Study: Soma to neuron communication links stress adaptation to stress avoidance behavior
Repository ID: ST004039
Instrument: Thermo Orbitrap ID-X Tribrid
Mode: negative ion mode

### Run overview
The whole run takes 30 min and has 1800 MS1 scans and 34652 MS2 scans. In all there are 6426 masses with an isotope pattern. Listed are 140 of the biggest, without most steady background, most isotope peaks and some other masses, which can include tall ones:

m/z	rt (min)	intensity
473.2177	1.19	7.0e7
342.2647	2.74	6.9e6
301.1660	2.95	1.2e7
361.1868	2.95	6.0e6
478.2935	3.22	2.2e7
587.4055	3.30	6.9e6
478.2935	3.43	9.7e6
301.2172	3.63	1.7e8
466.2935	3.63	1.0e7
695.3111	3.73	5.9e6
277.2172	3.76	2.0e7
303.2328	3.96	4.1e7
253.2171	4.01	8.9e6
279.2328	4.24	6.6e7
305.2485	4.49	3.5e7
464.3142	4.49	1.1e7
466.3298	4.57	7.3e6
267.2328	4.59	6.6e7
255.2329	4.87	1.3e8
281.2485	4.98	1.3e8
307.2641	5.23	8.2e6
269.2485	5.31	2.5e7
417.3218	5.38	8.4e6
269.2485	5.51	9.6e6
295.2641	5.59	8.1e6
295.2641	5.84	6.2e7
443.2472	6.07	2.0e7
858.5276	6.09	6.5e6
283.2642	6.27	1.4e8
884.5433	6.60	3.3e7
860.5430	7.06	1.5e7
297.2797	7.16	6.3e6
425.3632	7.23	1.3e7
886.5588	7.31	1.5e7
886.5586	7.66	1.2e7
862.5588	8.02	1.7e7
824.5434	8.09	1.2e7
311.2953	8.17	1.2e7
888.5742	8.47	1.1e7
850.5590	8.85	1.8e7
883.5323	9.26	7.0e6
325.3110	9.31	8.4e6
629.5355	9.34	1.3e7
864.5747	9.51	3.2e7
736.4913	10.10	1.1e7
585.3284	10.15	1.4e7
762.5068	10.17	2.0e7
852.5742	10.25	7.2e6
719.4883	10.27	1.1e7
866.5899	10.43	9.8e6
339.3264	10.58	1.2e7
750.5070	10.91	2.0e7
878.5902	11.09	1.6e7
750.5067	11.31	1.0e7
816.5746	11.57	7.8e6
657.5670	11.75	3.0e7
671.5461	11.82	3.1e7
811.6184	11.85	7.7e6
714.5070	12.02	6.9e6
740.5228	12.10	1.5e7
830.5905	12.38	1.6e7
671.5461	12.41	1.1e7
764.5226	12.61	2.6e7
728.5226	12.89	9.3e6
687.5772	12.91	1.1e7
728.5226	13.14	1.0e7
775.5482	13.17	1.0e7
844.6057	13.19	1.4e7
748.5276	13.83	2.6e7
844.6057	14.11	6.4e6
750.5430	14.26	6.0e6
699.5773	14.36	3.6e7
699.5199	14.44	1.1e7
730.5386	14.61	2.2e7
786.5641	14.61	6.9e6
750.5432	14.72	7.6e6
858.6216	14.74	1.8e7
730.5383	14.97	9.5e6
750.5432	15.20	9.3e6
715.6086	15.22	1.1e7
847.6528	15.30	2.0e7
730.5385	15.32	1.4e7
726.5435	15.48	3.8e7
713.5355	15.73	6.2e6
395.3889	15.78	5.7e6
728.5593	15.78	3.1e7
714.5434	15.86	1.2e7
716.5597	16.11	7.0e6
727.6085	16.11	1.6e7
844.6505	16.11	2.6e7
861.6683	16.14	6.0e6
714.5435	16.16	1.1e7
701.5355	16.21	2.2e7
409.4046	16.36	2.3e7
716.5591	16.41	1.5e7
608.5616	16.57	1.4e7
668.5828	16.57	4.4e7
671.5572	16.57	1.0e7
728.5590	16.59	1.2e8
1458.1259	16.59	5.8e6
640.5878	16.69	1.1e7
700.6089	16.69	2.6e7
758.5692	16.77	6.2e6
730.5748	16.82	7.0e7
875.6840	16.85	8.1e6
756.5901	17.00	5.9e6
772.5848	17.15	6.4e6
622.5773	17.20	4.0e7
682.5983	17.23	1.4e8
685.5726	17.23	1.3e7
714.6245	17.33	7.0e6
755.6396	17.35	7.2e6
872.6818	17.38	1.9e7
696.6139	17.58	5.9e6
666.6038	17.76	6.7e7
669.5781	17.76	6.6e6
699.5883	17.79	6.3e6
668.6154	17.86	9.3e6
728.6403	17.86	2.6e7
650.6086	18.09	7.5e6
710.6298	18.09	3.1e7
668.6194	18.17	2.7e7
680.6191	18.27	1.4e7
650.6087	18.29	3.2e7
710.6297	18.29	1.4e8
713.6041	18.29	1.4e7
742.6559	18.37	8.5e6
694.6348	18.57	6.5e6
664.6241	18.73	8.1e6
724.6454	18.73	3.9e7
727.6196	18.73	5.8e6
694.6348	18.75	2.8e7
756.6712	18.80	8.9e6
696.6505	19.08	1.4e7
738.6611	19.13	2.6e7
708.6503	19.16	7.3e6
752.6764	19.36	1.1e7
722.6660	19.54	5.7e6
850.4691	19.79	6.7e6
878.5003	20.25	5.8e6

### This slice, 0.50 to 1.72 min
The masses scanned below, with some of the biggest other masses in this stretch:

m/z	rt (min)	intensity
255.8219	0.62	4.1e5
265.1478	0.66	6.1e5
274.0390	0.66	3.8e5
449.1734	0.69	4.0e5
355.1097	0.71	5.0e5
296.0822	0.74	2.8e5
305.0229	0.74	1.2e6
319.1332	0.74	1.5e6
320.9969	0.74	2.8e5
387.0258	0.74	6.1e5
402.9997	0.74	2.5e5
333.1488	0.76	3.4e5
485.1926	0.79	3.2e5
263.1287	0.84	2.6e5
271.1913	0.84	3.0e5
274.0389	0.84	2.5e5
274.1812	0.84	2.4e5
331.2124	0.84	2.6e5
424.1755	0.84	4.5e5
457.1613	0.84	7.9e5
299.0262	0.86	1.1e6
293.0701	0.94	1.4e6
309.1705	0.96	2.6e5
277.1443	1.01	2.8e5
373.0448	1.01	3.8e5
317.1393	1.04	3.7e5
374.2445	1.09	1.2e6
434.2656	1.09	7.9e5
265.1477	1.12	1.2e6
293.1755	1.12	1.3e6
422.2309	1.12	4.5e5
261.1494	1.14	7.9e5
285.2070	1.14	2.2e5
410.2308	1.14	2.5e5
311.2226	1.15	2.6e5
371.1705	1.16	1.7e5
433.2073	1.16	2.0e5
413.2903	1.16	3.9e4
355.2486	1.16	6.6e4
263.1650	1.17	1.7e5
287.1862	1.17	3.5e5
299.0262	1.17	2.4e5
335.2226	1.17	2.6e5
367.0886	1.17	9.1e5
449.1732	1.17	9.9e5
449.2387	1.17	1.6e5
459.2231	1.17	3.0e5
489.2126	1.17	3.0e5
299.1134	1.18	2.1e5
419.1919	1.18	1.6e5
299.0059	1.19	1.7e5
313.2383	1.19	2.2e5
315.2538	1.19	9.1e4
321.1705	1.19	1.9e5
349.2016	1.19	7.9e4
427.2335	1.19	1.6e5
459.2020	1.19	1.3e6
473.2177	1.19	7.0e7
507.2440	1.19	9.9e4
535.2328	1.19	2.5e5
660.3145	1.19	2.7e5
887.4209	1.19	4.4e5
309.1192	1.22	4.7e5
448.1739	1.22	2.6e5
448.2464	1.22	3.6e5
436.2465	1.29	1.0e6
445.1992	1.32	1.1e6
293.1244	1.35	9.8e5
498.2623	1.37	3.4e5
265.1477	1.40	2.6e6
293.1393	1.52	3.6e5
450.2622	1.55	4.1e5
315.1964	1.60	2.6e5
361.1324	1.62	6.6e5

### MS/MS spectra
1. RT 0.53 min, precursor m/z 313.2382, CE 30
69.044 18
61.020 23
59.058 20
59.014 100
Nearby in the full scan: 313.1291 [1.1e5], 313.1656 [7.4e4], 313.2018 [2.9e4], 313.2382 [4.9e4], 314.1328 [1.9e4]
Composition C18H33O4-; not identified further.
Annotated peaks:
- 59.014 C2H3O2-

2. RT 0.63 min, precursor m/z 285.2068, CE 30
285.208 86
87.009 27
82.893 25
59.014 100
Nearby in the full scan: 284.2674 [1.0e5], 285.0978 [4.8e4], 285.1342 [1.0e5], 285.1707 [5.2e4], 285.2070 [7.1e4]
Composition C16H29O4-; not identified further.
Annotated peaks:
- 285.208 C16H29O4- (precursor)
- 87.009 C3H3O3- loss of C13H26O
- 59.014 C2H3O2-

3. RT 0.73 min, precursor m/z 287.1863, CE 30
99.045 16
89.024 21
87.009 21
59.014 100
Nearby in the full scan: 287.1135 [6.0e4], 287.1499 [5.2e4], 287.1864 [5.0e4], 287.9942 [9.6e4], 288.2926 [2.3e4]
Ion formula probably C15H27O5-. The spectrum may be mixed.
Annotated peaks:
- 99.045 C5H7O2- loss of C10H20O3
- 89.024 C3H5O3- loss of C12H22O2
- 87.009 C3H3O3-
- 59.014 C2H3O2-

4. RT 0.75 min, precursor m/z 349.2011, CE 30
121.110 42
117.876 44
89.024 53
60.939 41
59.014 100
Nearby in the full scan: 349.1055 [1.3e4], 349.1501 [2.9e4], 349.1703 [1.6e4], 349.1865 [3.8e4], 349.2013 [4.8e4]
Composition C20H29O5-; not identified further.
Annotated peaks:
- 89.024 C3H5O3-
- 59.014 C2H3O2-

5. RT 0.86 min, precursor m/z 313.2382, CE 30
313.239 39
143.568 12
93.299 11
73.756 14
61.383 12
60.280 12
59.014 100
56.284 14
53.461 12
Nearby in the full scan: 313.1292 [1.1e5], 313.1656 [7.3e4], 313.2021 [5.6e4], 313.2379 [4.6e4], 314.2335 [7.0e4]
Composition C18H33O4-; not identified further. This scan alone may not settle the call. The spectrum may be mixed.
Annotated peaks:
- 313.239 C18H33O4- (precursor)
- 59.014 C2H3O2-

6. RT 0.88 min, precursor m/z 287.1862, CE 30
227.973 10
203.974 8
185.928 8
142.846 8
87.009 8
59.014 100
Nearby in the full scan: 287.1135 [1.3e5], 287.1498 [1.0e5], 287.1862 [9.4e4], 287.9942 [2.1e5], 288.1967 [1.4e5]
Composition C15H27O5-; not identified further. This scan alone may not settle the call. The spectrum may be mixed.
Annotated peaks:
- 87.009 C3H3O3-
- 59.014 C2H3O2-

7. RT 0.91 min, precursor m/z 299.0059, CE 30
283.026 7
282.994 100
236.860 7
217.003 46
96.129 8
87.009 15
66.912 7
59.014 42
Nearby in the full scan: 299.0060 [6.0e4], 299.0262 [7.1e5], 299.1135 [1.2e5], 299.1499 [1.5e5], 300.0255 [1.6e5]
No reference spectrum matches. Formula: undetermined. The spectrum may be mixed.

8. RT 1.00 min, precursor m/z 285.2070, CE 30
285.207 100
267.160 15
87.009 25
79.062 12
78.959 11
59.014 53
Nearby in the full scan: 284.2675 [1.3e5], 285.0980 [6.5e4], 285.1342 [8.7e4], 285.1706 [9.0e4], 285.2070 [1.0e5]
Composition C16H29O4-; not identified further.
Annotated peaks:
- 285.207 C16H29O4- (precursor)
- 87.009 C3H3O3- loss of C13H26O
- 59.014 C2H3O2-

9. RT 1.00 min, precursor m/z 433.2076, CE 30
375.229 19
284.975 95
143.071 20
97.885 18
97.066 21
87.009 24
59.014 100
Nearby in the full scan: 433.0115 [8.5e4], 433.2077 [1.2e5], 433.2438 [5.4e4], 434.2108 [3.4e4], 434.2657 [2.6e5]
Composition C20H33O10-; not identified further. This ion alone may not settle the call.
Annotated peaks:
- 143.071 C7H11O3-
- 97.066 C6H9O-
- 87.009 C3H3O3-
- 59.014 C2H3O2-

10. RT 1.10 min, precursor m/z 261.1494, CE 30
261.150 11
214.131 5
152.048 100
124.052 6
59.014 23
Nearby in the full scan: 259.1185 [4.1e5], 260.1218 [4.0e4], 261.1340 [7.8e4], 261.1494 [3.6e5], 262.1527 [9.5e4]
Composition C16H21O3-; not identified further.
Annotated peaks:
- 261.150 C16H21O3- (precursor)
- 152.048 C8H8O3-•
- 59.014 C2H3O2-

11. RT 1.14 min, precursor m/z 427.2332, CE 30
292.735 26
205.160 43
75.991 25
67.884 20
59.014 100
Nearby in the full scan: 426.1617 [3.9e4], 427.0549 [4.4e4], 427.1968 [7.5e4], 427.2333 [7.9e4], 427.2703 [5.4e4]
Composition C22H35O8-; not identified further.
Annotated peaks:
- 205.160 C14H21O-
- 59.014 C2H3O2-

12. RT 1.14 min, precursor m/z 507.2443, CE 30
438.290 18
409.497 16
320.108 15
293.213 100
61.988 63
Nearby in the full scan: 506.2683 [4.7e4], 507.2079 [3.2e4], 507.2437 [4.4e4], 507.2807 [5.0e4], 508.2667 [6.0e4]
Ion formula probably C23H39O12-. This ion alone may not settle the call. Some main peaks are unassigned, so the spectrum may be mixed. The spectrum may be mixed.

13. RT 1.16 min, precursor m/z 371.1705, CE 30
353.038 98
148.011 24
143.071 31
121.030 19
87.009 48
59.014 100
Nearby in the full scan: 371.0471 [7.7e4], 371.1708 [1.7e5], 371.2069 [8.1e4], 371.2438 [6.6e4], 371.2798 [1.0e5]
Composition C18H27O8-; not identified further. This ion alone may not settle the call.
Annotated peaks:
- 143.071 C7H11O3-
- 121.030 C7H5O2-
- 87.009 C3H3O3-
- 59.014 C2H3O2-

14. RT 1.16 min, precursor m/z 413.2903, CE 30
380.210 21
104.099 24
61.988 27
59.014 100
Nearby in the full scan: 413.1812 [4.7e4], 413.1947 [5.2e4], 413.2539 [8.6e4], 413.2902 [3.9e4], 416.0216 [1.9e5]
Composition C23H41O6-; not identified further.
Annotated peaks:
- 59.014 C2H3O2-

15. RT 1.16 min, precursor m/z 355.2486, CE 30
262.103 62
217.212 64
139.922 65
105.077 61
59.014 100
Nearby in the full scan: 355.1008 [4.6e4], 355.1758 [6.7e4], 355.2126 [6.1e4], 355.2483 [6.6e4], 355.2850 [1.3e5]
Ion formula probably C20H35O5-. The spectrum may be mixed.

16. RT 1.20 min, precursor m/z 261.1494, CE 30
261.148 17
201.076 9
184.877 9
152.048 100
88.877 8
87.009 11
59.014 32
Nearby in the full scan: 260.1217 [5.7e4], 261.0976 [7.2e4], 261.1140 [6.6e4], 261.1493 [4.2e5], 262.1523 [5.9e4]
Composition C16H21O3-; not identified further.
Annotated peaks:
- 261.148 C16H21O3- (precursor)
- 152.048 C8H8O3-•
- 87.009 C3H3O3- loss of C13H18
- 59.014 C2H3O2-

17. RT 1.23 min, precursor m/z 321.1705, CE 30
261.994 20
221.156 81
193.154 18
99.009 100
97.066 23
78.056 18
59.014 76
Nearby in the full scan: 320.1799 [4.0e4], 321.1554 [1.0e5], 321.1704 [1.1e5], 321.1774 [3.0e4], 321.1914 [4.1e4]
Composition C18H25O5-; not identified further.
Annotated peaks:
- 99.009 C4H3O3-
- 97.066 C6H9O-
- 59.014 C2H3O2-

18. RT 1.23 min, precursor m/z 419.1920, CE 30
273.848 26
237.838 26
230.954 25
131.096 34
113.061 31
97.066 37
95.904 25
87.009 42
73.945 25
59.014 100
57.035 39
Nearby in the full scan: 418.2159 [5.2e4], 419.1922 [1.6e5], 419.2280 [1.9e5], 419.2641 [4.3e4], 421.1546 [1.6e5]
Composition C19H31O10-; not identified further.
Annotated peaks:
- 113.061 C6H9O2-
- 97.066 C6H9O-
- 87.009 C3H3O3-
- 59.014 C2H3O2-
- 57.035 C3H5O-

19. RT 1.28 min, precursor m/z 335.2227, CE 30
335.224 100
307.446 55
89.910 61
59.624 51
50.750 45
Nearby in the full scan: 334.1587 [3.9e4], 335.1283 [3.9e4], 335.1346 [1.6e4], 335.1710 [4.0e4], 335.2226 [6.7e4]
Ion formula probably C20H31O4-. This scan alone may not settle the call. Some main peaks are unassigned, so the spectrum may be mixed. The spectrum may be mixed.

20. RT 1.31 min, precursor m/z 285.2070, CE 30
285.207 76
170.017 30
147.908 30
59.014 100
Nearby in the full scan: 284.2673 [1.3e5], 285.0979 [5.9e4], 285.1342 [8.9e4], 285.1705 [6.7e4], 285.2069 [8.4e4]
Ion formula probably C16H29O4-. The spectrum may be mixed.
Annotated peaks:
- 285.207 C16H29O4- (precursor)
- 59.014 C2H3O2-

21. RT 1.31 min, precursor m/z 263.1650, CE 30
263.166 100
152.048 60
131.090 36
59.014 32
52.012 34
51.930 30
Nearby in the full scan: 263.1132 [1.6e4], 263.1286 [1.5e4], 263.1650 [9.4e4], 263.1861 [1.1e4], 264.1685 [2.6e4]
Ion formula probably C16H23O3-.

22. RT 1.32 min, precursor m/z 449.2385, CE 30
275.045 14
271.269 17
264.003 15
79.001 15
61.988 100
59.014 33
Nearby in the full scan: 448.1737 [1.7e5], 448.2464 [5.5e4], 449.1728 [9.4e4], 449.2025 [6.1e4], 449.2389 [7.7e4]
Ion formula probably C21H37O10-. This ion alone may not settle the call. Some main peaks are unassigned, so the spectrum may be mixed. The spectrum may be mixed.

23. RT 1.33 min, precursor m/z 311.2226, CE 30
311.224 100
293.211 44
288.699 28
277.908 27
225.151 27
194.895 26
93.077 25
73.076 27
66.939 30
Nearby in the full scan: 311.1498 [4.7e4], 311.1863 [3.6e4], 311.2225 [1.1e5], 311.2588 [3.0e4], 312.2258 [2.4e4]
C18H31O4-; most likely C18H32O4 as [M-H]-. No structure assigned. The spectrum may be mixed.

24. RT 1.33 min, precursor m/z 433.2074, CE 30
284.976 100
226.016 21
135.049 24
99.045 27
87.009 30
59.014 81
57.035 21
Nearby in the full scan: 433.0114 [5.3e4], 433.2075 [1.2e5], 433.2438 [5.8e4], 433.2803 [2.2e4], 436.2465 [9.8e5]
Composition C20H33O10-; not identified further. This ion alone may not settle the call. The spectrum may be mixed.
Annotated peaks:
- 99.045 C5H7O2-
- 87.009 C3H3O3-
- 59.014 C2H3O2-
- 57.035 C3H5O-

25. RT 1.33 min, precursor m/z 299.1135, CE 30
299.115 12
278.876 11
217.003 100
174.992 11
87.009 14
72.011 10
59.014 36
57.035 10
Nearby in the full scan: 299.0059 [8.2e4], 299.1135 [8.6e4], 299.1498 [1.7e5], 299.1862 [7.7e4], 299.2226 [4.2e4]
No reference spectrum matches. Formula: undetermined. The spectrum may be mixed.

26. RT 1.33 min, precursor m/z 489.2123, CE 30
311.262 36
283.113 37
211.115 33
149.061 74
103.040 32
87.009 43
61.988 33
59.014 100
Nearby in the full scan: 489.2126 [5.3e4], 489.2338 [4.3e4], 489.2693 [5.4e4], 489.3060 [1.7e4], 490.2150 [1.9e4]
Ion formula probably C26H33O9-. The spectrum may be mixed.
Annotated peaks:
- 149.061 C9H9O2-
- 103.040 C4H7O3-
- 87.009 C3H3O3-
- 59.014 C2H3O2-

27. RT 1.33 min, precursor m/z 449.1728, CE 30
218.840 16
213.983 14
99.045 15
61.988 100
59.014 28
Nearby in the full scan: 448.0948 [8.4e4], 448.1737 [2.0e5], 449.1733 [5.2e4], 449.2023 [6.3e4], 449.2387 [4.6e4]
Ion formula probably C24H30ClO6-. This ion alone may not settle the call. Some main peaks are unassigned, so the spectrum may be mixed. The spectrum may be mixed.

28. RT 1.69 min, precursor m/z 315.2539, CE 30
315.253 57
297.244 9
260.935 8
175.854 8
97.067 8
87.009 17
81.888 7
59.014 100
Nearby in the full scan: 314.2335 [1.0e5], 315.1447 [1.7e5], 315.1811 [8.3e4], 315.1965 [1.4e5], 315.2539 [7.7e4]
Composition C18H35O4-; not identified further.
Annotated peaks:
- 315.253 C18H35O4- (precursor)
- 297.244 C18H33O3- loss of H2O
- 97.067 C6H9O-
- 87.009 C3H3O3-
- 59.014 C2H3O2-

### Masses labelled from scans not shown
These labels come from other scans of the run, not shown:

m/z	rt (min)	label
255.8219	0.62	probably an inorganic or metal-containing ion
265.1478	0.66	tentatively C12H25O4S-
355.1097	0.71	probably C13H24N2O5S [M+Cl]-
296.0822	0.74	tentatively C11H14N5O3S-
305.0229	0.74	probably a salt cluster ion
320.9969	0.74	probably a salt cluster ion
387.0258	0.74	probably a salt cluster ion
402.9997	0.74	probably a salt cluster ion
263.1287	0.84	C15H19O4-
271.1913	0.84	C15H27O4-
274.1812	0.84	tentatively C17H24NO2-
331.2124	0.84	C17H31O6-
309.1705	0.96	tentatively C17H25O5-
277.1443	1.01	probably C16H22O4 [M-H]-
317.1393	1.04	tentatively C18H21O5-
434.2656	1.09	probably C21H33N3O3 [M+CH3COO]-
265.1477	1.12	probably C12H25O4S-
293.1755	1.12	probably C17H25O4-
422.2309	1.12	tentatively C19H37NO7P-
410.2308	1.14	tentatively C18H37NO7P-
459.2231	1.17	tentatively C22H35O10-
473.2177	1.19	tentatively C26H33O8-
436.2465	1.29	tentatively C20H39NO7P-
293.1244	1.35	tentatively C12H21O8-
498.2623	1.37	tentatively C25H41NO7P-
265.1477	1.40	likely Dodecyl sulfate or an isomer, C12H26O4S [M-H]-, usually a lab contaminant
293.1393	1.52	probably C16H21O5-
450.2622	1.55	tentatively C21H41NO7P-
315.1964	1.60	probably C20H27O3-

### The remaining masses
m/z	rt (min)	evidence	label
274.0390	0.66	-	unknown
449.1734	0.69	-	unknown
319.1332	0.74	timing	probably [M-H]- of the molecule that gives 355.1097 (C13H24N2O5S)
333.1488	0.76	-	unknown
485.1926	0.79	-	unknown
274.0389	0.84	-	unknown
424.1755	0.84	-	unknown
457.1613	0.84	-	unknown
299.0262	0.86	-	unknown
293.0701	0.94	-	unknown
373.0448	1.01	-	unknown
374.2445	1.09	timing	probably [M-H]- of the molecule that gives 434.2656 (C21H33N3O3)
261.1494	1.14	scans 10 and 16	C16H21O3-
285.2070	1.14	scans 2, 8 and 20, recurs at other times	C16H29O4- (perhaps background, or a peak's tail)
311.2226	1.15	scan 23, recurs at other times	probably C18H32O4 [M-H]- (the spectrum may be mixed) (perhaps background, or a peak's tail)
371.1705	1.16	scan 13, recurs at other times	probably C18H27O8- (perhaps background, or a peak's tail)
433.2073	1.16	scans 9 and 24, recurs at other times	probably C20H33O10- (perhaps background, or a peak's tail)
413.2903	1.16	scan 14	C23H41O6-
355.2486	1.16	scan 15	tentatively C20H35O5- (the spectrum may be mixed)
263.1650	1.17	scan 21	tentatively C16H23O3-
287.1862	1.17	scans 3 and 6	tentatively C15H27O5- (the spectrum may be mixed)
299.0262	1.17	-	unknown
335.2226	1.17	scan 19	tentatively C20H31O4- (the spectrum may be mixed)
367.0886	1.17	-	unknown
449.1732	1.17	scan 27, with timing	probably [M+Cl]- of the molecule that gives 473.2177 (tentatively C24H30O6)
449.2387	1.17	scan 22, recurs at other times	tentatively C21H37O10- (the spectrum may be mixed) (perhaps background, or a peak's tail)
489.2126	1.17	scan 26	tentatively C26H33O9- (the spectrum may be mixed)
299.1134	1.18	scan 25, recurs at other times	unknown (perhaps background, or a peak's tail)
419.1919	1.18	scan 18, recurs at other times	C19H31O10- (perhaps background, or a peak's tail)
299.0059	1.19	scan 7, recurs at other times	unknown (perhaps background, or a peak's tail)
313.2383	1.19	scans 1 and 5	C18H33O4-
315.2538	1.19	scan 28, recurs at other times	C18H35O4- (perhaps background, or a peak's tail)
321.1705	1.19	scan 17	C18H25O5-
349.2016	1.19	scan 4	C20H29O5-
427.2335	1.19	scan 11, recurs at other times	C22H35O8- (perhaps background, or a peak's tail)
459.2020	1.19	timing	probably [M+HCOO]- of the molecule that gives 473.2177 (tentatively C24H30O6)
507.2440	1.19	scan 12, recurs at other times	tentatively C23H39O12- (the spectrum may be mixed) (perhaps background, or a peak's tail)
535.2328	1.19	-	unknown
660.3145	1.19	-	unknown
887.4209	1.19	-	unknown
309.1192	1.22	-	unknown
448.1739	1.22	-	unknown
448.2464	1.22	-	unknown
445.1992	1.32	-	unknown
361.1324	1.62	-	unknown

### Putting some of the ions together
- At 0.71 min, 2 masses probably come from one molecule, C13H24N2O5S: 355.1097 [M+Cl]- and 319.1332 [M-H]-.
- At 1.09 min, 2 masses probably come from one molecule, C21H33N3O3: 434.2656 [M+CH3COO]- and 374.2445 [M-H]-.
- At 1.19 min, 3 masses probably come from one molecule, C24H30O6: 473.2177 [M+CH3COO]-, 459.2020 [M+HCOO]- and 449.1732 [M+Cl]-.